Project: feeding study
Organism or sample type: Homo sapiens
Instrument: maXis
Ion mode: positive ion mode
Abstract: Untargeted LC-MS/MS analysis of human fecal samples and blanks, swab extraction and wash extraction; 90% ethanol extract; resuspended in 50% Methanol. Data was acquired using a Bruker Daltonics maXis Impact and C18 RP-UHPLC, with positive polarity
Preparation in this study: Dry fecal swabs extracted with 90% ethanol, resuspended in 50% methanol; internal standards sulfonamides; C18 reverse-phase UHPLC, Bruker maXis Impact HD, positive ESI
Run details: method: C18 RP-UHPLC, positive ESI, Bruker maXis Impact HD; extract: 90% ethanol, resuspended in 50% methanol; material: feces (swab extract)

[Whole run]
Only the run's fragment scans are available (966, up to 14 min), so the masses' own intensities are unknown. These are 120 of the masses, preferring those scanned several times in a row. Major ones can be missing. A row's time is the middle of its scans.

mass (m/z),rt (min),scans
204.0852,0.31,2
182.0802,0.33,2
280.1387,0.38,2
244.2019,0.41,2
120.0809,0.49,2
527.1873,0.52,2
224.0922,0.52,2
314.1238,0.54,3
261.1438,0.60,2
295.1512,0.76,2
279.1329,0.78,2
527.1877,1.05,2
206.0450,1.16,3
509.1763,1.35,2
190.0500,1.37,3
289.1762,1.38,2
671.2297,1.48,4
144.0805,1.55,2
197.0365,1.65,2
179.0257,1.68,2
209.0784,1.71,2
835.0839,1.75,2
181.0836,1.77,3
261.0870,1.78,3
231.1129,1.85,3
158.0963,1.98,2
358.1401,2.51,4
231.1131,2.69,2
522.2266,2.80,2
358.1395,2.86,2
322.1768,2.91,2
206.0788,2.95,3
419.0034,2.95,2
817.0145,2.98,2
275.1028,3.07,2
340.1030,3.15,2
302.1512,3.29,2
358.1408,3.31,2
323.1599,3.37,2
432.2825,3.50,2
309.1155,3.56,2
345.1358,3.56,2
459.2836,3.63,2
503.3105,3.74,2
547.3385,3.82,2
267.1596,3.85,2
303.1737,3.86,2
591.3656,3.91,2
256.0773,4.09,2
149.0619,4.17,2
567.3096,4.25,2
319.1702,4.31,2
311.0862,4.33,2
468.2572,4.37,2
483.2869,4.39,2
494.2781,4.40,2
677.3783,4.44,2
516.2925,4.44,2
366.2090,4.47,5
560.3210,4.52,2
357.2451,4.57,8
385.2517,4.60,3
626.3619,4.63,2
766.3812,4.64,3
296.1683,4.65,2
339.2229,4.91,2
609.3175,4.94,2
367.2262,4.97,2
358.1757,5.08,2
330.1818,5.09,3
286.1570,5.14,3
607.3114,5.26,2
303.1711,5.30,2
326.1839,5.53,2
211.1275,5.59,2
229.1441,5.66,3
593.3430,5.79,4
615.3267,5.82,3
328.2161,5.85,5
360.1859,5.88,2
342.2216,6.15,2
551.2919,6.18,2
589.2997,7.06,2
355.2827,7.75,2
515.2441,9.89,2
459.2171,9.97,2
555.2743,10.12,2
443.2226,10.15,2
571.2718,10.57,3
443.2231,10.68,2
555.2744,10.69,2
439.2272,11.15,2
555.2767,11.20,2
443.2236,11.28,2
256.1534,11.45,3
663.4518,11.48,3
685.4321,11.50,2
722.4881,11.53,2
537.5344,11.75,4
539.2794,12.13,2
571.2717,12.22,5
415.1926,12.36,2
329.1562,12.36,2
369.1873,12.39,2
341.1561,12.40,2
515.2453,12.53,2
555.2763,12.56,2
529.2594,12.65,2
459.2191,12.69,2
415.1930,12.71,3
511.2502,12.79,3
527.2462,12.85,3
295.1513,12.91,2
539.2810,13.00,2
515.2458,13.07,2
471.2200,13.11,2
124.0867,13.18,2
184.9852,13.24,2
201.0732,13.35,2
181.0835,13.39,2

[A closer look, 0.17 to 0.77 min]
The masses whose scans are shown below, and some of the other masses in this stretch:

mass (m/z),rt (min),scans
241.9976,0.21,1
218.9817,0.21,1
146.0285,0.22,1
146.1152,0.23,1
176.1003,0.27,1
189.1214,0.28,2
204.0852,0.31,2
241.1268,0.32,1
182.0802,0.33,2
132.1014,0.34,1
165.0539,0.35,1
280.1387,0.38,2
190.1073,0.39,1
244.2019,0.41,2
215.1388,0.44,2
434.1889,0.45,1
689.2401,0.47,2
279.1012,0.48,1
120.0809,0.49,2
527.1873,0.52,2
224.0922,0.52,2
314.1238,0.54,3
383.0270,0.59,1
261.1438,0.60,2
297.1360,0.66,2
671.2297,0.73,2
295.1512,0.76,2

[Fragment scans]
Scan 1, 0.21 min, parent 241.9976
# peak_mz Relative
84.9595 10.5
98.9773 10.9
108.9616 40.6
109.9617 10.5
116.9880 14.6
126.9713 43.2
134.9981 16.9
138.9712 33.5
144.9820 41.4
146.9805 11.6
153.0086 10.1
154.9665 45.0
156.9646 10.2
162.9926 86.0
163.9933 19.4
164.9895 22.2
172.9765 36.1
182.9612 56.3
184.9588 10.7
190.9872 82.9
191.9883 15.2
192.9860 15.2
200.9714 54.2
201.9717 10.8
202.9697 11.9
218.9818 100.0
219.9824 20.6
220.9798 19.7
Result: Likely inorganic or metal-containing ion. (p = 0.80)

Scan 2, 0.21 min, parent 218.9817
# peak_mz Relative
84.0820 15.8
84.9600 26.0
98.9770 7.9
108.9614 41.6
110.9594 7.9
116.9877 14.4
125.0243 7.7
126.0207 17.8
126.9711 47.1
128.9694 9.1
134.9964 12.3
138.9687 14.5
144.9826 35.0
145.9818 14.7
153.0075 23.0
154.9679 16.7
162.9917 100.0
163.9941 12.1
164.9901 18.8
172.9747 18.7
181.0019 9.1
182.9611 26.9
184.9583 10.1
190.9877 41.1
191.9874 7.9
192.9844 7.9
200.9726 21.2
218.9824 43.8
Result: Likely inorganic or metal-containing ion. (p = 0.80)

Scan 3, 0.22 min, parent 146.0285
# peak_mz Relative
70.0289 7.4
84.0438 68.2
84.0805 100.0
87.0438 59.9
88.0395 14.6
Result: Fragments with one fitting formula: 88.0395 C3H6NO2+, 87.0438 C4H7O2+, 70.0289 C3H4NO+.

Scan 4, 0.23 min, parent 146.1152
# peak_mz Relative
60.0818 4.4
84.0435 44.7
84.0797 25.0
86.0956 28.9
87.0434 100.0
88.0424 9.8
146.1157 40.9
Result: Fragments with one fitting formula: 87.0434 C4H7O2+, 86.0956 C5H12N+, 84.0797 C5H10N+.

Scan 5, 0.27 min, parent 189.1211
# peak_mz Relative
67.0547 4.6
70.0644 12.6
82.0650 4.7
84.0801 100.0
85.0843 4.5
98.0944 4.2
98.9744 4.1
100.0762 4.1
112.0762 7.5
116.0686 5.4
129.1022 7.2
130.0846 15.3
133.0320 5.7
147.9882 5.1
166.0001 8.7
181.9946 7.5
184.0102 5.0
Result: Fragments with one fitting formula: 84.0801 C5H10N+, 70.0644 C4H8N+.

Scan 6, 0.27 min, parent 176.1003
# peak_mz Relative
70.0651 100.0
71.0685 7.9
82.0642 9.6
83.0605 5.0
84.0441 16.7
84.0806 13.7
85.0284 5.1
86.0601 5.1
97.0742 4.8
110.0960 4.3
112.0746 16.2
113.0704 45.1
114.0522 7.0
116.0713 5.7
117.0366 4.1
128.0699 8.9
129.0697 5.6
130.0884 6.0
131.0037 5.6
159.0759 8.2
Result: No confident match or formula.

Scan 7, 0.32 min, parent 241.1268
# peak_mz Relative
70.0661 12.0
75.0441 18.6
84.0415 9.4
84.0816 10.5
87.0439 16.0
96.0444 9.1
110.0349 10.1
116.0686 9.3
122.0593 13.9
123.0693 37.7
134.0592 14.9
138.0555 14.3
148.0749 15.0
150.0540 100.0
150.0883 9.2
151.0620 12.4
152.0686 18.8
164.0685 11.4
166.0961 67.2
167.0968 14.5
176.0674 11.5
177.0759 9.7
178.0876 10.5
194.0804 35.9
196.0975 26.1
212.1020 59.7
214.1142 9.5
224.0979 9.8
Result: Fragments with one fitting formula: 87.0439 C4H7O2+, 84.0816 C5H10N+, 75.0441 C3H7O2+, 70.0661 C4H8N+.

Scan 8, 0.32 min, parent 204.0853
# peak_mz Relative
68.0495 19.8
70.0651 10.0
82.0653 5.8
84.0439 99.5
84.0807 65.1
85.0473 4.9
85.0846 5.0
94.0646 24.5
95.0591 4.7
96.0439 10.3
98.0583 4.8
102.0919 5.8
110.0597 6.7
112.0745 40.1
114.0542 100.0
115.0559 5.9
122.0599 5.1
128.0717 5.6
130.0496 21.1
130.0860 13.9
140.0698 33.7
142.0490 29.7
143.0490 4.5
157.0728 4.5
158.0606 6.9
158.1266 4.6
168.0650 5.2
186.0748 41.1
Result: Ion formula C8H14NO5+; adduct and structure open. (p = 1.00). Class: Carboxylic acids and derivatives.
Assigned peaks:
m/z 68.0495 C4H6N+
m/z 70.0651 C4H8N+
m/z 82.0653 C5H8N+
m/z 84.0439 C4H6NO+
m/z 84.0807 C5H10N+
m/z 94.0646 C6H8N+
m/z 96.0439 C5H6NO+
m/z 102.0919 C5H12NO+
m/z 110.0597 C6H8NO+
m/z 112.0745 C6H10NO+
m/z 114.0542 C5H8NO2+
m/z 122.0599 C7H8NO+
m/z 128.0717 C6H10NO2+
m/z 130.0496 C5H8NO3+
m/z 130.0860 C6H12NO2+
m/z 140.0698 C7H10NO2+
m/z 142.0490 C6H8NO3+
m/z 168.0650 C8H10NO3+
m/z 186.0748 C8H12NO4+

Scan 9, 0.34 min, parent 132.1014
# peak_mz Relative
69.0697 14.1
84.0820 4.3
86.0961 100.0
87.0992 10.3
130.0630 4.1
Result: Ion C6H14NO2+, likely [M+H]+ of C6H13NO2; structure open. (p = 0.75). Class: Carboxylic acids and derivatives.
Candidates for C6H13NO2 [M+H]+, with the chance of each:
Isoleucine, CCC(C)C(N)C(=O)O (18%)
Leucine, CC(C)CC(N)C(=O)O (8%)
Norleucine, CCCCC(N)C(=O)O (5%)
something else (69%)
Assigned peaks:
m/z 69.0697 C5H9+
m/z 86.0961 C5H12N+

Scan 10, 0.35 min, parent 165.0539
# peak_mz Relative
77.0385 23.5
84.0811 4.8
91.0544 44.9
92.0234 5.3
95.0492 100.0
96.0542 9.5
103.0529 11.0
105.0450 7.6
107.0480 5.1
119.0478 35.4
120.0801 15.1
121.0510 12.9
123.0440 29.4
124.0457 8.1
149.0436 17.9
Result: Precursor loses CH2O2 to 119.0478, C2H2O3 to 91.0544. Tentative formulas, best first: C9H9O3+ 0.91. If C9H9O3+: peaks explained: 119.0478 C8H7O+, 107.0480 C7H7O+, 95.0492 C6H7O+, 91.0544 C7H7+, 77.0385 C6H5+. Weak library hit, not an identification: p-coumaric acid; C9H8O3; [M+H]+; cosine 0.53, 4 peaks.

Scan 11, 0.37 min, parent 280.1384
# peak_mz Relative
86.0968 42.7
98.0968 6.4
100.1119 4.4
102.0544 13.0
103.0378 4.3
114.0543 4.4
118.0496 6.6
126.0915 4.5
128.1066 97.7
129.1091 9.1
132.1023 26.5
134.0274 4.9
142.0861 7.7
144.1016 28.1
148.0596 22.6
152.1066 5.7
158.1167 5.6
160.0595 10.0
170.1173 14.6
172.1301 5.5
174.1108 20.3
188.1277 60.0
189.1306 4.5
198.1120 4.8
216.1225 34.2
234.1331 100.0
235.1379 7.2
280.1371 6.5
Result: Ion C11H22NO7+, likely [M+H]+ of C11H21NO7; structure open. (p = 0.95). Class: Carboxylic acids and derivatives.
Assigned peaks:
m/z 86.0968 C5H12N+
m/z 98.0968 C6H12N+
m/z 100.1119 C6H14N+
m/z 102.0544 C4H8NO2+
m/z 103.0378 C4H7O3+
m/z 114.0543 C5H8NO2+
m/z 118.0496 C4H8NO3+
m/z 126.0915 C7H12NO+
m/z 128.1066 C7H14NO+
m/z 132.1023 C6H14NO2+
m/z 142.0861 C7H12NO2+
m/z 144.1016 C7H14NO2+
m/z 148.0596 C5H10NO4+
m/z 152.1066 C9H14NO+
m/z 158.1167 C8H16NO2+
m/z 160.0595 C6H10NO4+
m/z 170.1173 C9H16NO2+
m/z 188.1277 C9H18NO3+
m/z 198.1120 C10H16NO3+
m/z 216.1225 C10H18NO4+
m/z 234.1331 C10H20NO5+
m/z 280.1371 C11H22NO7+ precursor

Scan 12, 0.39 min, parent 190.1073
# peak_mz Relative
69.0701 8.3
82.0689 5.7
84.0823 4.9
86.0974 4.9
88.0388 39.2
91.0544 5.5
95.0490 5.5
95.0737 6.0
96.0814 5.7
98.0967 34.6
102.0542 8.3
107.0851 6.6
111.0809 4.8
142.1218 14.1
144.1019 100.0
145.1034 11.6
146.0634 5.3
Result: Ion formula C8H16NO4+; adduct and structure open. (p = 1.00). Class: Carboxylic acids and derivatives.
Assigned peaks:
m/z 69.0701 C5H9+
m/z 86.0974 C5H12N+
m/z 88.0388 C3H6NO2+
m/z 91.0544 C7H7+
m/z 95.0490 C6H7O+
m/z 96.0814 C6H10N+
m/z 98.0967 C6H12N+
m/z 102.0542 C4H8NO2+
m/z 111.0809 C7H11O+
m/z 144.1019 C7H14NO2+

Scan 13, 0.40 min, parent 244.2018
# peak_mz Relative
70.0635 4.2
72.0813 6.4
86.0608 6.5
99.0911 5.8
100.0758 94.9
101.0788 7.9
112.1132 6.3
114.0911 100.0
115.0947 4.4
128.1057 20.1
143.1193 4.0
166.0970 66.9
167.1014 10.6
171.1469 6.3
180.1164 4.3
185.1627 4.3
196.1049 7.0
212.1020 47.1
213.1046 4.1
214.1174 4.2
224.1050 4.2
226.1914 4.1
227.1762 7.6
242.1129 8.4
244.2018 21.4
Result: Ion formula C12H26N3O2+; adduct and structure open. (p = 0.99).
Assigned peaks:
m/z 72.0813 C4H10N+
m/z 86.0608 C4H8NO+
m/z 99.0911 C5H11N2+
m/z 100.0758 C5H10NO+
m/z 112.1132 C7H14N+
m/z 114.0911 C6H12NO+
m/z 128.1057 C7H14NO+
m/z 226.1914 C12H24N3O+
m/z 227.1762 C12H23N2O2+
m/z 244.2018 C12H26N3O2+ precursor

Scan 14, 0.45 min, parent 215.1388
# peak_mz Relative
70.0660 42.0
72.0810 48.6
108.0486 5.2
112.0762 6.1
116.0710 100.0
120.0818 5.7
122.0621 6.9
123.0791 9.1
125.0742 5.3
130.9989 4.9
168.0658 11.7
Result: Ion C10H19N2O3+, likely [M+H]+ of C10H18N2O3; structure open. (p = 0.93). Class: Carboxylic acids and derivatives. A better scan would help confirm this.
Assigned peaks:
m/z 70.0660 C4H8N+
m/z 72.0810 C4H10N+
m/z 112.0762 C6H10NO+
m/z 116.0710 C5H10NO2+
m/z 120.0818 C8H10N+

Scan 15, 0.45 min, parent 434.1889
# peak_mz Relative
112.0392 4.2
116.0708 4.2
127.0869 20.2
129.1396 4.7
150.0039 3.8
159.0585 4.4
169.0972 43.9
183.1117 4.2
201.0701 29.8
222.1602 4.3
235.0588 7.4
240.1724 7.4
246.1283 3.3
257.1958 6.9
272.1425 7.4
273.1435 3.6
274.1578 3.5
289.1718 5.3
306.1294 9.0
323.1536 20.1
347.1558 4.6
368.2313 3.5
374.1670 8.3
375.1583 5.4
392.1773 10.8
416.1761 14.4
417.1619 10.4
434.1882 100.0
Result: Ion C17H32N5O4S2+, likely [M+H]+ of C17H31N5O4S2; structure open. (p = 0.83). Class: Carboxylic acids and derivatives.
Assigned peaks:
m/z 112.0392 C5H6NO2+
m/z 116.0708 C5H10NO2+
m/z 127.0869 C6H11N2O+
m/z 129.1396 C7H17N2+
m/z 159.0585 C6H11N2OS+
m/z 169.0972 C8H13N2O2+
m/z 222.1602 C12H20N3O+
m/z 257.1958 C12H25N4O2+
m/z 272.1425 C12H22N3O2S+
m/z 274.1578 C12H24N3O2S+
m/z 306.1294 C12H24N3O2S2+
m/z 323.1536 C15H23N4O2S+
m/z 368.2313 C17H30N5O4+
m/z 374.1670 C15H28N5O2S2+
m/z 392.1773 C15H30N5O3S2+
m/z 416.1761 C17H30N5O3S2+
m/z 417.1619 C17H29N4O4S2+
m/z 434.1882 C17H32N5O4S2+ precursor

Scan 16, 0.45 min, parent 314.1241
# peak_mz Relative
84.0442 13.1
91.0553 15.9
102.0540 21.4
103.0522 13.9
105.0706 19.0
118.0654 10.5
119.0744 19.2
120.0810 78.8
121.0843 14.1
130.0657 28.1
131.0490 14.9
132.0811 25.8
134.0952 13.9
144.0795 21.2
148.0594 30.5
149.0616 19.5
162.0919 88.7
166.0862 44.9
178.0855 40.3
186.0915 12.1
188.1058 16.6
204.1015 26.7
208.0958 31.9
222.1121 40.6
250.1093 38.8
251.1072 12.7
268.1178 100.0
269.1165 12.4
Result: Ion C14H20NO7+, likely [M+H]+ of C14H19NO7; structure open. (p = 0.97). Class: Carboxylic acids and derivatives.
Candidates for C14H19NO7 [M+H]+, with the chance of each:
O=C(O)C(Cc1ccccc1)NC(C(=O)O)C(O)C(O)CO (in silico) (10%)
O=C(O)C(Cc1ccccc1)NCC(O)C(O)C(O)C(=O)O (in silico) (7%)
something else (83%)
Assigned peaks:
m/z 84.0442 C4H6NO+
m/z 91.0553 C7H7+
m/z 102.0540 C4H8NO2+
m/z 105.0706 C8H9+
m/z 118.0654 C8H8N+
m/z 120.0810 C8H10N+
m/z 130.0657 C9H8N+
m/z 131.0490 C9H7O+
m/z 132.0811 C9H10N+
m/z 134.0952 C9H12N+
m/z 144.0795 C10H10N+
m/z 148.0594 C5H10NO4+
m/z 162.0919 C10H12NO+
m/z 166.0862 C9H12NO2+
m/z 178.0855 C10H12NO2+
m/z 186.0915 C12H12NO+
m/z 188.1058 C12H14NO+
m/z 204.1015 C12H14NO2+
m/z 208.0958 C11H14NO3+
m/z 222.1121 C12H16NO3+
m/z 268.1178 C13H18NO5+

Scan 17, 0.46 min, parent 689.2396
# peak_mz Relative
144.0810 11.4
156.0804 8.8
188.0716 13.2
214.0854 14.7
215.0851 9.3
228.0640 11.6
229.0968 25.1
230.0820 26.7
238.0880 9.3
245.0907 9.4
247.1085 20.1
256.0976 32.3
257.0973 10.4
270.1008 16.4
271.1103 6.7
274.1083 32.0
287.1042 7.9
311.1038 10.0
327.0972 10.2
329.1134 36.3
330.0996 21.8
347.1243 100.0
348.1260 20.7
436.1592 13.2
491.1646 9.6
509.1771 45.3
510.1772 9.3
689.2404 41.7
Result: Ion C29H41N2O17+, likely [M+H]+ of C29H40N2O17; structure open. (p = 0.75).
Assigned peaks:
m/z 144.0810 C10H10N+
m/z 156.0804 C11H10N+
m/z 188.0716 C11H10NO2+
m/z 214.0854 C13H12NO2+
m/z 215.0851 C17H11+
m/z 228.0640 C13H10NO3+
m/z 229.0968 C13H13N2O2+
m/z 230.0820 C13H12NO3+
m/z 238.0880 C15H12NO2+
m/z 245.0907 C13H13N2O3+
m/z 247.1085 C13H15N2O3+
m/z 256.0976 C15H14NO3+
m/z 270.1008 C15H14N2O3+•
m/z 271.1103 C20H15O+
m/z 274.1083 C15H16NO4+
m/z 287.1042 C15H15N2O4+
m/z 311.1038 C17H15N2O4+
m/z 327.0972 C17H15N2O5+
m/z 329.1134 C17H17N2O5+
m/z 347.1243 C17H19N2O6+
m/z 436.1592 C21H26NO9+
m/z 491.1646 C23H27N2O10+
m/z 509.1771 C23H29N2O11+
m/z 510.1772 C27H28NO9+
m/z 689.2404 C29H41N2O17+ precursor

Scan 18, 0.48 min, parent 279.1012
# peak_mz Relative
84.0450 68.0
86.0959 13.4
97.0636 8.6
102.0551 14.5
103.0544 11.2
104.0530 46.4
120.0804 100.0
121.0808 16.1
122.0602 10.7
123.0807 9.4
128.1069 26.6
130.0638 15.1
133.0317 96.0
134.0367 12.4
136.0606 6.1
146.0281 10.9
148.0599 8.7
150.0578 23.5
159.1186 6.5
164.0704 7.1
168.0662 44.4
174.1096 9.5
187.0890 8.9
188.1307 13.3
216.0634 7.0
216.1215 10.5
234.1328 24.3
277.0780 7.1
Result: Tentatively gamma-Glutamylmethionine, CSCCC(NC(=O)CCC(N)C(=O)O)C(=O)O (C10H18N2O5S, [M+H]+). (p = 0.50). Class: Carboxylic acids and derivatives.
Candidates for C10H18N2O5S [M+H]+, with the chance of each:
gamma-Glutamylmethionine, CSCCC(NC(=O)CCC(N)C(=O)O)C(=O)O (50%)
something else (50%)
Assigned peaks:
m/z 84.0450 C4H6NO+
m/z 86.0959 C5H12N+
m/z 97.0636 C6H9O+
m/z 102.0551 C4H8NO2+
m/z 103.0544 C8H7+
m/z 104.0530 C4H10NS+
m/z 120.0804 C8H10N+
m/z 122.0602 C7H8NO+
m/z 123.0807 C8H11O+
m/z 128.1069 C7H14NO+
m/z 133.0317 C5H9O2S+
m/z 136.0606 C4H10NO4+
m/z 146.0281 C5H8NO2S+
m/z 148.0599 C5H10NO4+
m/z 150.0578 C5H12NO2S+
m/z 164.0704 C9H10NO2+
m/z 168.0662 C8H10NO3+
m/z 187.0890 C8H15N2OS+
m/z 216.1215 C10H18NO4+

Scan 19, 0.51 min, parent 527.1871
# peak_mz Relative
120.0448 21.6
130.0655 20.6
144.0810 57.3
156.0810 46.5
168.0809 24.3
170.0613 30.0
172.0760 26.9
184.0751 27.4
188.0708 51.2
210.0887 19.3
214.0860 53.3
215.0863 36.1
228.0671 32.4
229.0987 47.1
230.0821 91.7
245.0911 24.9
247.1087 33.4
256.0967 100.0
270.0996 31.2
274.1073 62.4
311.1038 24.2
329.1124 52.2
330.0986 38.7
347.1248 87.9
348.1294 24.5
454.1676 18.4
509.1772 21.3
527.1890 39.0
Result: Precursor loses H2O to 509.1772, C6H12O6 to 347.1248. Fragments with one fitting formula: 156.0810 C11H10N+, 144.0810 C10H10N+, 130.0655 C9H8N+. Tentative formulas, best first: C23H31N2O12+ 0.48.

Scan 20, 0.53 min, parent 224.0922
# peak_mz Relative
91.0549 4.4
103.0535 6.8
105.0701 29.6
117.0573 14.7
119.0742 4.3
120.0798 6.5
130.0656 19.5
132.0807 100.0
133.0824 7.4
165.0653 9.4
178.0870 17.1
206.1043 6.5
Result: Tentatively 2-(carboxymethylamino)-3-phenylpropanoic acid, O=C(O)CNC(Cc1ccccc1)C(=O)O (C11H13NO4, [M+H]+). (p = 0.59). Class: Carboxylic acids and derivatives.
Candidates for C11H13NO4 [M+H]+, with the chance of each:
2-(carboxymethylamino)-3-phenylpropanoic acid, O=C(O)CNC(Cc1ccccc1)C(=O)O (59%)
something else (41%)
Assigned peaks:
m/z 91.0549 C7H7+
m/z 103.0535 C8H7+
m/z 105.0701 C8H9+
m/z 117.0573 C8H7N+•
m/z 120.0798 C8H10N+
m/z 130.0656 C9H8N+
m/z 132.0807 C9H10N+
m/z 178.0870 C10H12NO2+

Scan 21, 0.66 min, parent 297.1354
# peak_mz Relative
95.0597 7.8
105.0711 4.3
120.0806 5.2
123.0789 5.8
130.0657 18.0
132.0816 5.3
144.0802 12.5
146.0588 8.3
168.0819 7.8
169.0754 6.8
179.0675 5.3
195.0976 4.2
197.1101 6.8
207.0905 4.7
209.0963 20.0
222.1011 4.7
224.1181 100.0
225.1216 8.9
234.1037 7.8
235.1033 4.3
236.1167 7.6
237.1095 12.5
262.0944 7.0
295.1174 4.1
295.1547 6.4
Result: Fragments with one fitting formula: 132.0816 C9H10N+, 130.0657 C9H8N+, 120.0806 C8H10N+. Tentative formulas, best first: C16H17N4O2+ 0.29.

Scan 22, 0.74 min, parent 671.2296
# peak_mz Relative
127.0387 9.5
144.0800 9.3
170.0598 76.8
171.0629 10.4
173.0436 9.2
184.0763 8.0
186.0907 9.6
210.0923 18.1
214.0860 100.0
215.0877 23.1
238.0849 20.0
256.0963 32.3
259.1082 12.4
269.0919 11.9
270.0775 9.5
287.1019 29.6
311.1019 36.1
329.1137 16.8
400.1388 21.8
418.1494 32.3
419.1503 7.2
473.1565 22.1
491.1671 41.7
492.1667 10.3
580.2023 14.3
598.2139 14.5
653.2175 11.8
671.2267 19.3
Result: Precursor loses H2O to 653.2175, C6H12O6 to 491.1671. Tentative formulas, best first: C29H39N2O16+ 0.50. The first would be C29H38N2O16 as [M+H]+. If C29H39N2O16+: fragments: 653.2175 C29H37N2O15+, 598.2139 C27H36NO14+, 580.2023 C27H34NO13+, 492.1667 C27H26NO8+, 418.1494 C21H24NO8+, 400.1388 C21H22NO7+, 329.1137 C17H17N2O5+, 311.1019 C17H15N2O4+, 287.1019 C15H15N2O4+, 270.0775 C15H12NO4+, 269.0919 C15H13N2O3+, 259.1082 C14H15N2O3+, 256.0963 C15H14NO3+, 238.0849 C15H12NO2+, 214.0860 C13H12NO2+, 210.0923 C14H12NO+, 186.0907 C12H12NO+, 184.0763 C12H10NO+, 173.0436 C7H9O5+, 170.0598 C11H8NO+, 144.0800 C10H10N+, 127.0387 C6H7O3+.

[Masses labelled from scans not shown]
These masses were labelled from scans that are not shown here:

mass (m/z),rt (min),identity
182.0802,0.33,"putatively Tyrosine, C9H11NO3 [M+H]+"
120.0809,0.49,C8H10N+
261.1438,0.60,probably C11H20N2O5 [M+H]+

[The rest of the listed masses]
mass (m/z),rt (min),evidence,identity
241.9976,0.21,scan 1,probably an inorganic or metal-containing ion
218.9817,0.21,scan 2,probably an inorganic or metal-containing ion
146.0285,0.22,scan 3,unknown
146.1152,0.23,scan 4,unknown
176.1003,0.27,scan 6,unknown
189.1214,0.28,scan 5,unknown
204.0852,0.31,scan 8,C8H14NO5+
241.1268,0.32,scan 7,unknown
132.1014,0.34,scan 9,probably C6H13NO2 [M+H]+
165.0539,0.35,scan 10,unknown
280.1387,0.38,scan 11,probably C11H21NO7 [M+H]+
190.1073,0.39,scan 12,C8H16NO4+
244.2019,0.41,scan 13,C12H26N3O2+
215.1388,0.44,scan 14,probably C10H18N2O3 [M+H]+
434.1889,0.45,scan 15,probably C17H31N5O4S2 [M+H]+
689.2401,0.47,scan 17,probably C29H40N2O17 [M+H]+
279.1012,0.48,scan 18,"tentatively gamma-Glutamylmethionine, C10H18N2O5S [M+H]+"
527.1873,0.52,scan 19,unknown
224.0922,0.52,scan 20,"tentatively 2-(carboxymethylamino)-3-phenylpropanoic acid, C11H13NO4 [M+H]+"
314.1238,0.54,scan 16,probably C14H19NO7 [M+H]+
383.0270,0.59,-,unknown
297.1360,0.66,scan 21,unknown
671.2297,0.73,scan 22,unknown
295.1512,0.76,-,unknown